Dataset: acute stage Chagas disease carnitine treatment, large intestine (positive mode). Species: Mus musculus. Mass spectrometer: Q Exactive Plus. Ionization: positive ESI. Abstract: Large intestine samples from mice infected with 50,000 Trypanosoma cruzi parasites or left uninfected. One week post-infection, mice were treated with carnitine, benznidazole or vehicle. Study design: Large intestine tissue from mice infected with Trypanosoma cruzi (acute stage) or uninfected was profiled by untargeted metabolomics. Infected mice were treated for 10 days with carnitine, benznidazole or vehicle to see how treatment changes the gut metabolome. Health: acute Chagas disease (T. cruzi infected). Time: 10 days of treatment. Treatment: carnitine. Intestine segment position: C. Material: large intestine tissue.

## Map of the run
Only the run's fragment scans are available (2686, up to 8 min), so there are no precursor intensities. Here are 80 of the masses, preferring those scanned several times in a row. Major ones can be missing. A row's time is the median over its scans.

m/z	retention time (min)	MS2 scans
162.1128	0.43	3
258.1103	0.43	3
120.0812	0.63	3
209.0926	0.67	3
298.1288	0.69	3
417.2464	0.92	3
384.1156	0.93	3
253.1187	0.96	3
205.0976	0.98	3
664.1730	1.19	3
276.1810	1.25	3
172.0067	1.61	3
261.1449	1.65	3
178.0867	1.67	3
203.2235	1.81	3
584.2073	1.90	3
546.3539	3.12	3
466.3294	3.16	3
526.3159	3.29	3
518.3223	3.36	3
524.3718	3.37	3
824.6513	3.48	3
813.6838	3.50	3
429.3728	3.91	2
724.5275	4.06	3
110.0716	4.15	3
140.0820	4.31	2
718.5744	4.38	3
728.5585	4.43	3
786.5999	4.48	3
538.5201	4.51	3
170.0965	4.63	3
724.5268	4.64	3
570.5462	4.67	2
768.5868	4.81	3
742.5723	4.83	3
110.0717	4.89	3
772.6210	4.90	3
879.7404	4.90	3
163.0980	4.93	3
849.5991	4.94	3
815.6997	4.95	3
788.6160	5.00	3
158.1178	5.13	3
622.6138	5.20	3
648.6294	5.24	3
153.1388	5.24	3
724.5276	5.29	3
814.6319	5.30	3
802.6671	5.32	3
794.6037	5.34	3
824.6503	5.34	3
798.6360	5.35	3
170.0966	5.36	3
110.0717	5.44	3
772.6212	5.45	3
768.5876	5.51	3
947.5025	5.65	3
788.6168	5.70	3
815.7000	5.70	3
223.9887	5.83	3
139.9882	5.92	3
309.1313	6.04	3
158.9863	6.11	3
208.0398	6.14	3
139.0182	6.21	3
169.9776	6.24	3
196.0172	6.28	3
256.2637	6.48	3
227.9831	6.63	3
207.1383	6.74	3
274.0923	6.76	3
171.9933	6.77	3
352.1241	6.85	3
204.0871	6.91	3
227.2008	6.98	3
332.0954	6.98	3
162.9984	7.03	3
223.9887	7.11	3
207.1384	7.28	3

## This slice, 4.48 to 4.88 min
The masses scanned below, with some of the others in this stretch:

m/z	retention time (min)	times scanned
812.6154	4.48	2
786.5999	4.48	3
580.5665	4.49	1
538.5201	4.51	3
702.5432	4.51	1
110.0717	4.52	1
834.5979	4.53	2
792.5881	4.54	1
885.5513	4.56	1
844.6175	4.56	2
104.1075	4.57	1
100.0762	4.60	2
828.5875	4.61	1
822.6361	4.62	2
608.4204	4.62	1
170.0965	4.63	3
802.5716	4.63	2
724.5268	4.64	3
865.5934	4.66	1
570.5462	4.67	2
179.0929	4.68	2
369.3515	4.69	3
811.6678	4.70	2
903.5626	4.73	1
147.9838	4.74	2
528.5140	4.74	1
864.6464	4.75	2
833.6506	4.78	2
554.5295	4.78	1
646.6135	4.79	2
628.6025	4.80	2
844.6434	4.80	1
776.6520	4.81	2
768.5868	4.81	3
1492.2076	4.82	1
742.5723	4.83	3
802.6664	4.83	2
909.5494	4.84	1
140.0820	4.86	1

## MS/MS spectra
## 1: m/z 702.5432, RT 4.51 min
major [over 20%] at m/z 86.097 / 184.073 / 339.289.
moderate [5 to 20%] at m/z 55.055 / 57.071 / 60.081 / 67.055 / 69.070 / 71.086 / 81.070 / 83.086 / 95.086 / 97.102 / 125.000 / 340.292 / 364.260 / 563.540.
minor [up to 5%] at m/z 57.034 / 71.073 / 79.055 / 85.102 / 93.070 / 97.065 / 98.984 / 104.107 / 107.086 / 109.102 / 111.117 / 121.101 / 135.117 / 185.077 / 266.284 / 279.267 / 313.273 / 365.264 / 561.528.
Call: The ion is C39H77NO7P+. Likely class: Glycerophospholipids.
Assigned peaks:
- 55.055 = C4H7+
- 57.034 = C3H5O+
- 57.071 = C4H9+
- 60.081 = C3H10N+
- 67.055 = C5H7+
- 69.070 = C5H9+
- 71.086 = C5H11+
- 81.070 = C6H9+
- 83.086 = C6H11+
- 86.097 = C5H12N+
- 95.086 = C7H11+
- 97.102 = C7H13+
- 125.000 = C2H6O4P+
- 184.073 = C5H15NO4P+
- 339.289 = C21H39O3+
- 364.260 = C18H39NO4P+
- 563.540 = C37H71O3+

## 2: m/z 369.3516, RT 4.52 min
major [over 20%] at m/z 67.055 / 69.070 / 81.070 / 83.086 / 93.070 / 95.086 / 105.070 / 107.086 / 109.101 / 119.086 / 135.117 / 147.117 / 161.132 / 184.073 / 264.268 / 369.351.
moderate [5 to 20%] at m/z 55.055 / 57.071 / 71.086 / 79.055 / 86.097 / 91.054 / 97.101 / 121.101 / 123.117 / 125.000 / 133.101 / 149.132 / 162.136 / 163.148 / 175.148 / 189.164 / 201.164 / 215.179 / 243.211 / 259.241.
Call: Level 4: C27H45+.
Assigned peaks:
- 55.055 = C4H7+
- 57.071 = C4H9+
- 67.055 = C5H7+
- 69.070 = C5H9+
- 71.086 = C5H11+
- 79.055 = C6H7+
- 81.070 = C6H9+
- 83.086 = C6H11+
- 91.054 = C7H7+
- 93.070 = C7H9+
- 95.086 = C7H11+
- 97.101 = C7H13+
- 105.070 = C8H9+
- 107.086 = C8H11+
- 109.101 = C8H13+
- 119.086 = C9H11+
- 121.101 = C9H13+
- 123.117 = C9H15+
- 133.101 = C10H13+
- 135.117 = C10H15+
- 147.117 = C11H15+
- 149.132 = C11H17+
- 161.132 = C12H17+
- 163.148 = C12H19+
- 175.148 = C13H19+
- 189.164 = C14H21+
- 201.164 = C15H21+
- 215.179 = C16H23+
- 243.211 = C18H27+
- 259.241 = C19H31+
- 369.351 = C27H45+ precursor

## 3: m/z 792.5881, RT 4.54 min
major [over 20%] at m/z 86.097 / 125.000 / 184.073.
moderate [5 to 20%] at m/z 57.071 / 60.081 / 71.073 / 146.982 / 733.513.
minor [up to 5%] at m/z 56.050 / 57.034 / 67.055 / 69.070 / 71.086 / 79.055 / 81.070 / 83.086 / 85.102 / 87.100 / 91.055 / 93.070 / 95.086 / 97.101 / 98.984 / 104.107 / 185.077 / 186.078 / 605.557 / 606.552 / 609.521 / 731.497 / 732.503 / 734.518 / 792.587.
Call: Likely the lipid PC O-38:6 (C46H82NO7P, [M+H]+).
Assigned peaks:
- 57.071 = C4H9+
- 60.081 = C3H10N+
- 71.086 = C5H11+
- 86.097 = C5H12N+
- 125.000 = C2H6O4P+
- 184.073 = C5H15NO4P+
- 792.587 = C46H83NO7P+ precursor

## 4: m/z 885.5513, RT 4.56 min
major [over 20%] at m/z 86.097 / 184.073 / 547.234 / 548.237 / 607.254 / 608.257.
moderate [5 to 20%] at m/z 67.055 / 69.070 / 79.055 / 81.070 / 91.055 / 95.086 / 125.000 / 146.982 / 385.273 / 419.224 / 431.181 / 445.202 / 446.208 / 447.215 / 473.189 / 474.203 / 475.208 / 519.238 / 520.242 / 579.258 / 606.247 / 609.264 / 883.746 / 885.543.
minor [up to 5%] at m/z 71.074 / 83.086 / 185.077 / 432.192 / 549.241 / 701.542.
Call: Small ions: 95.086 C7H11+, 91.055 C7H7+, 86.097 C5H12N+, 81.070 C6H9+, 79.055 C6H7+, 69.070 C5H9+, 67.055 C5H7+.

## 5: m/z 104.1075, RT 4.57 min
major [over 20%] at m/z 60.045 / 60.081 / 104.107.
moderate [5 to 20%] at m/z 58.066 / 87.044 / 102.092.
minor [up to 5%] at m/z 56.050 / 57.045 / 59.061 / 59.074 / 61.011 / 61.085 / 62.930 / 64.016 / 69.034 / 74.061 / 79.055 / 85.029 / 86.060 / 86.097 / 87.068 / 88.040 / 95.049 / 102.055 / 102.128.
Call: Ion formula probably C5H14NO+. Possibly formed in the source.
Assigned peaks:
- 56.050 = C3H6N+
- 58.066 = C3H8N+ (C2H6O lost)
- 60.045 = C2H6NO+ (C3H8 lost)
- 60.081 = C3H10N+ (C2H4O lost)
- 74.061 = C3H8NO+ (C2H6 lost)
- 86.097 = C5H12N+ (H2O lost)
- 104.107 = C5H14NO+ precursor

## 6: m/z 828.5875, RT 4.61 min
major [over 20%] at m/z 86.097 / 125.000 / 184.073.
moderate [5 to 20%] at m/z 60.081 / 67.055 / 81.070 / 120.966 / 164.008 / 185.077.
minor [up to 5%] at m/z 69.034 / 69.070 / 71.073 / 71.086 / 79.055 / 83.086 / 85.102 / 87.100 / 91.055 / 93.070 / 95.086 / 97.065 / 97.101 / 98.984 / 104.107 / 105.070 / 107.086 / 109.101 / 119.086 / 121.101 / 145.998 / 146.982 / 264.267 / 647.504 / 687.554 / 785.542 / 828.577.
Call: Ion formula probably C47H84NNaO7P+. Another ion of the same compound would help confirm this.
Assigned peaks:
- 60.081 = C3H10N+
- 67.055 = C5H7+
- 81.070 = C6H9+
- 86.097 = C5H12N+
- 95.086 = C7H11+
- 146.982 = C2H5NaO4P+
- 164.008 = C2H8NNaO4P+

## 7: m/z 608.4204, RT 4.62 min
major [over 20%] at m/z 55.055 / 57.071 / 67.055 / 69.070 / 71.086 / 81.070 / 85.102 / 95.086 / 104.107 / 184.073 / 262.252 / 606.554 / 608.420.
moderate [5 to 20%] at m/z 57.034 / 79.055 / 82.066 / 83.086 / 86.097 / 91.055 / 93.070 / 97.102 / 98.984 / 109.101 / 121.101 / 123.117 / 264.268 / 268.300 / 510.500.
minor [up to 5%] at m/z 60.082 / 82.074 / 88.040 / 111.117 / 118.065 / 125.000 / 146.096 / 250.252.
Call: Small ions: 146.096 C10H12N+, 123.117 C9H15+, 121.101 C9H13+, 118.065 C8H8N+, 111.117 C8H15+, 109.101 C8H13+, 104.107 C5H14NO+, 97.102 C7H13+, 95.086 C7H11+, 93.070 C7H9+, 91.055 C7H7+, 88.040 C3H6NO2+, 86.097 C5H12N+, 85.102 C6H13+, 83.086 C6H11+, 82.066 C5H8N+, 81.070 C6H9+, 79.055 C6H7+, 71.086 C5H11+, 69.070 C5H9+, 67.055 C5H7+, 60.082 C3H10N+, 57.071 C4H9+, 57.034 C3H5O+, 55.055 C4H7+. Commonly read as 104.107 (choline), though other structures fit.

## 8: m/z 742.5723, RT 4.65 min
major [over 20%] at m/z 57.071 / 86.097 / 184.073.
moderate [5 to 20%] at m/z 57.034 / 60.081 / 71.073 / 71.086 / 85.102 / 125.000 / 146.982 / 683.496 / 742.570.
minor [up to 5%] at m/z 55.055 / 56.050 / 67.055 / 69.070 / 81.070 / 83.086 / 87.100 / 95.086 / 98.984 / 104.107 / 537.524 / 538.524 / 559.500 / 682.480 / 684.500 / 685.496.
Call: Ion formula probably C40H82NNaO7P+.
Assigned peaks:
- 57.034 = C3H5O+
- 57.071 = C4H9+
- 60.081 = C3H10N+
- 71.086 = C5H11+
- 85.102 = C6H13+
- 86.097 = C5H12N+
- 146.982 = C2H5NaO4P+
- 537.524 = C35H69O3+
- 742.570 = C40H82NNaO7P+ precursor

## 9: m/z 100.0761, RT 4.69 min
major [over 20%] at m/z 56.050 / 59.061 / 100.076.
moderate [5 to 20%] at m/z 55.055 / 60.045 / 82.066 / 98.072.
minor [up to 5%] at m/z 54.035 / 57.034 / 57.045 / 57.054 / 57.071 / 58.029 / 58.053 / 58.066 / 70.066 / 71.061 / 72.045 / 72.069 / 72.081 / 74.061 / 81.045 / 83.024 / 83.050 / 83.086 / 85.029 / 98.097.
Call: The ion is C5H10NO+.

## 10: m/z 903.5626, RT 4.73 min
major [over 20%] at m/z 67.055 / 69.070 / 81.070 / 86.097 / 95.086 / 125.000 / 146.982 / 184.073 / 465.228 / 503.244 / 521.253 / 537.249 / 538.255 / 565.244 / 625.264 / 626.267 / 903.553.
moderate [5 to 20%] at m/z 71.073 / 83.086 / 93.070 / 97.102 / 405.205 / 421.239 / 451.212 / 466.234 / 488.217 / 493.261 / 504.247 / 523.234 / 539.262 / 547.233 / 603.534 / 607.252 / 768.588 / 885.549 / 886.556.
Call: Small ions: 97.102 C7H13+, 95.086 C7H11+, 93.070 C7H9+, 86.097 C5H12N+, 83.086 C6H11+, 81.070 C6H9+, 69.070 C5H9+, 67.055 C5H7+.

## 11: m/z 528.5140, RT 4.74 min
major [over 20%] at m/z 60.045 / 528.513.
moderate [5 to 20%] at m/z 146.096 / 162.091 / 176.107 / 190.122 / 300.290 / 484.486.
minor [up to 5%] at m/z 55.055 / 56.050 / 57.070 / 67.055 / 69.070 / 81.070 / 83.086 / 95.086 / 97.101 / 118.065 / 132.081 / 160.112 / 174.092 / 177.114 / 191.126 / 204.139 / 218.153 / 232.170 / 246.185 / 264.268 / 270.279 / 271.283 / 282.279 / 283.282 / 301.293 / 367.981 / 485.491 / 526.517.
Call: Candidate ion formulas, none certain: C36H66NO+, score 0.75. Top candidate: [M+H]+ of C36H65NO. Assuming C36H66NO+: fragments: 484.486 C34H62N+, 282.279 C18H36NO+, 270.279 C17H36NO+, 264.268 C18H34N+, 204.139 C13H18NO+, 190.122 C12H16NO+, 176.107 C11H14NO+, 162.091 C10H12NO+, 146.096 C10H12N+, 132.081 C9H10N+, 118.065 C8H8N+, 95.086 C7H11+, 81.070 C6H9+, 69.070 C5H9+, 67.055 C5H7+, 60.045 C2H6NO+, 57.070 C4H9+, 56.050 C3H6N+, 55.055 C4H7+.

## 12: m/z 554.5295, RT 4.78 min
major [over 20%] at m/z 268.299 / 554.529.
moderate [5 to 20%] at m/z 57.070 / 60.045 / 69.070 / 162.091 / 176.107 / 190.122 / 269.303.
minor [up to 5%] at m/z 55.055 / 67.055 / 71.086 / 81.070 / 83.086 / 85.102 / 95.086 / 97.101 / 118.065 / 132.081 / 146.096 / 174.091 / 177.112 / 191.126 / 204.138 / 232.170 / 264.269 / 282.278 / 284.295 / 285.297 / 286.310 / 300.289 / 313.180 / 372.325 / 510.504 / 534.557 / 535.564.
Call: Small ions: 146.096 C10H12N+, 132.081 C9H10N+, 118.065 C8H8N+, 97.101 C7H13+, 95.086 C7H11+, 83.086 C6H11+, 81.070 C6H9+, 71.086 C5H11+, 69.070 C5H9+, 67.055 C5H7+, 60.045 C2H6NO+, 57.070 C4H9+, 55.055 C4H7+.

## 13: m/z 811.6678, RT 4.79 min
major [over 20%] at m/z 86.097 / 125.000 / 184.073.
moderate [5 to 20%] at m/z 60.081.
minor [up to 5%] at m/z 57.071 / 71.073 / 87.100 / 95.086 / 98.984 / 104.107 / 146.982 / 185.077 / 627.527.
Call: Likely the lipid SM 42:3;O2 (C47H91N2O6P, [M+H]+).
Assigned peaks:
- 60.081 = C3H10N+
- 86.097 = C5H12N+
- 125.000 = C2H6O4P+
- 184.073 = C5H15NO4P+

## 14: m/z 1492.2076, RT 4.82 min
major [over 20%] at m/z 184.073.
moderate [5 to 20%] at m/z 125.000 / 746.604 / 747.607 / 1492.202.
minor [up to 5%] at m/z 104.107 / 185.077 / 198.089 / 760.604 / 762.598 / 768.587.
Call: A weak lead: PC O-34:1, C42H84NO7P, [2M+H]+. Another ion of the same compound would help confirm this.
Assigned peaks:
- 125.000 = C2H6O4P+
- 184.073 = C5H15NO4P+
- 1492.202 = C84H169N2O14P2+ precursor

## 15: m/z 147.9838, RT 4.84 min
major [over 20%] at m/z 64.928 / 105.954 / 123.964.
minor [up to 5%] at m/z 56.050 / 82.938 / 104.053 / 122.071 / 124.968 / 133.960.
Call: Reads as inorganic or metal-containing ion.

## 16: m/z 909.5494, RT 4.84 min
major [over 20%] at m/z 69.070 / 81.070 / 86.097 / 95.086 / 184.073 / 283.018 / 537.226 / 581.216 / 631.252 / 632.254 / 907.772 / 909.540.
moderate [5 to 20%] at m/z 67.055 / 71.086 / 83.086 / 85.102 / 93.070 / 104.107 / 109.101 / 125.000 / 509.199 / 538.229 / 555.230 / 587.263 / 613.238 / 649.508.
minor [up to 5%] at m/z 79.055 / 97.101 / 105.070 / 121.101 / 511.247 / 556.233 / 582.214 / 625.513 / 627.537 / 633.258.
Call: Small ions: 109.101 C8H13+, 104.107 C5H14NO+, 95.086 C7H11+, 93.070 C7H9+, 86.097 C5H12N+, 85.102 C6H13+, 83.086 C6H11+, 81.070 C6H9+, 71.086 C5H11+, 69.070 C5H9+, 67.055 C5H7+.

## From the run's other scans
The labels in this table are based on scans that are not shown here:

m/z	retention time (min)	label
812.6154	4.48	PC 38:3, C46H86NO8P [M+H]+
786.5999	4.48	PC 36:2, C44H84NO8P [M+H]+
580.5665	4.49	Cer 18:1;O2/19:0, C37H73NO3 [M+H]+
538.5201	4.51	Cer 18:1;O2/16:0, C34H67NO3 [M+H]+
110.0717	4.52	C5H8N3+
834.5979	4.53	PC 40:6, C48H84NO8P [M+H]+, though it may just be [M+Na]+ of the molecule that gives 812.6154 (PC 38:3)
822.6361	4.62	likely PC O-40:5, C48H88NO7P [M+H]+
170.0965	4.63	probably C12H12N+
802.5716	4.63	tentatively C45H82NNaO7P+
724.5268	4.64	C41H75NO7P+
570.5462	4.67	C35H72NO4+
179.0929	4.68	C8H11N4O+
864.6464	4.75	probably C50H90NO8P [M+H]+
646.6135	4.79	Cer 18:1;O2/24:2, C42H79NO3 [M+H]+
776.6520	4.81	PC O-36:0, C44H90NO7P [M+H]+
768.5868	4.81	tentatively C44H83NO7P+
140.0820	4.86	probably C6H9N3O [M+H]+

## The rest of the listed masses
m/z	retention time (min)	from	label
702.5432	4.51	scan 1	C39H77NO7P+
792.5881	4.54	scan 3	likely PC O-38:6, C46H82NO7P [M+H]+
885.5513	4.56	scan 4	unlabelled
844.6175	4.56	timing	probably [M+Na]+ of the molecule that gives 822.6361 (likely PC O-40:5)
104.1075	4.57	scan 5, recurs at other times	tentatively C5H14NO+ (perhaps background, or a peak's tail)
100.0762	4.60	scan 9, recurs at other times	probably C5H10NO+ (perhaps background, or a peak's tail)
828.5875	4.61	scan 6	tentatively C47H84NNaO7P+
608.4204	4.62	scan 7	unlabelled
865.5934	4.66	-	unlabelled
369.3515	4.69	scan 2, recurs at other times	C27H45+ (perhaps background, or a peak's tail)
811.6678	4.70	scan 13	likely SM 42:3;O2, C47H91N2O6P [M+H]+
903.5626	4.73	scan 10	unlabelled
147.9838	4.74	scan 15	probably an inorganic or metal-containing ion
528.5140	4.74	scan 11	unlabelled
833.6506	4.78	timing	probably [M+Na]+ of the molecule that gives 811.6678 (likely SM 42:3;O2)
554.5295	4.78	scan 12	unlabelled
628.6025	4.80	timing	probably [M+H-H2O]+ of the molecule that gives 646.6135 (Cer 18:1;O2/24:2)
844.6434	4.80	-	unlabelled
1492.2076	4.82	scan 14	tentatively PC O-34:1, C42H84NO7P [2M+H]+
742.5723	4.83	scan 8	tentatively C40H82NNaO7P+
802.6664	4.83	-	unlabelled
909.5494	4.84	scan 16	unlabelled

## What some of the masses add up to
- At 4.62 min, 2 masses probably come from one molecule, likely PC O-40:5 (C48H88NO7P): 822.6361 [M+H]+ and 844.6175 [M+Na]+.
- At 4.70 min, 2 masses probably come from one molecule, likely SM 42:3;O2 (C47H91N2O6P): 811.6678 [M+H]+ and 833.6506 [M+Na]+.
- At 4.79 min, 2 masses probably come from one molecule, Cer 18:1;O2/24:2 (C42H79NO3): 646.6135 [M+H]+ and 628.6025 [M+H-H2O]+.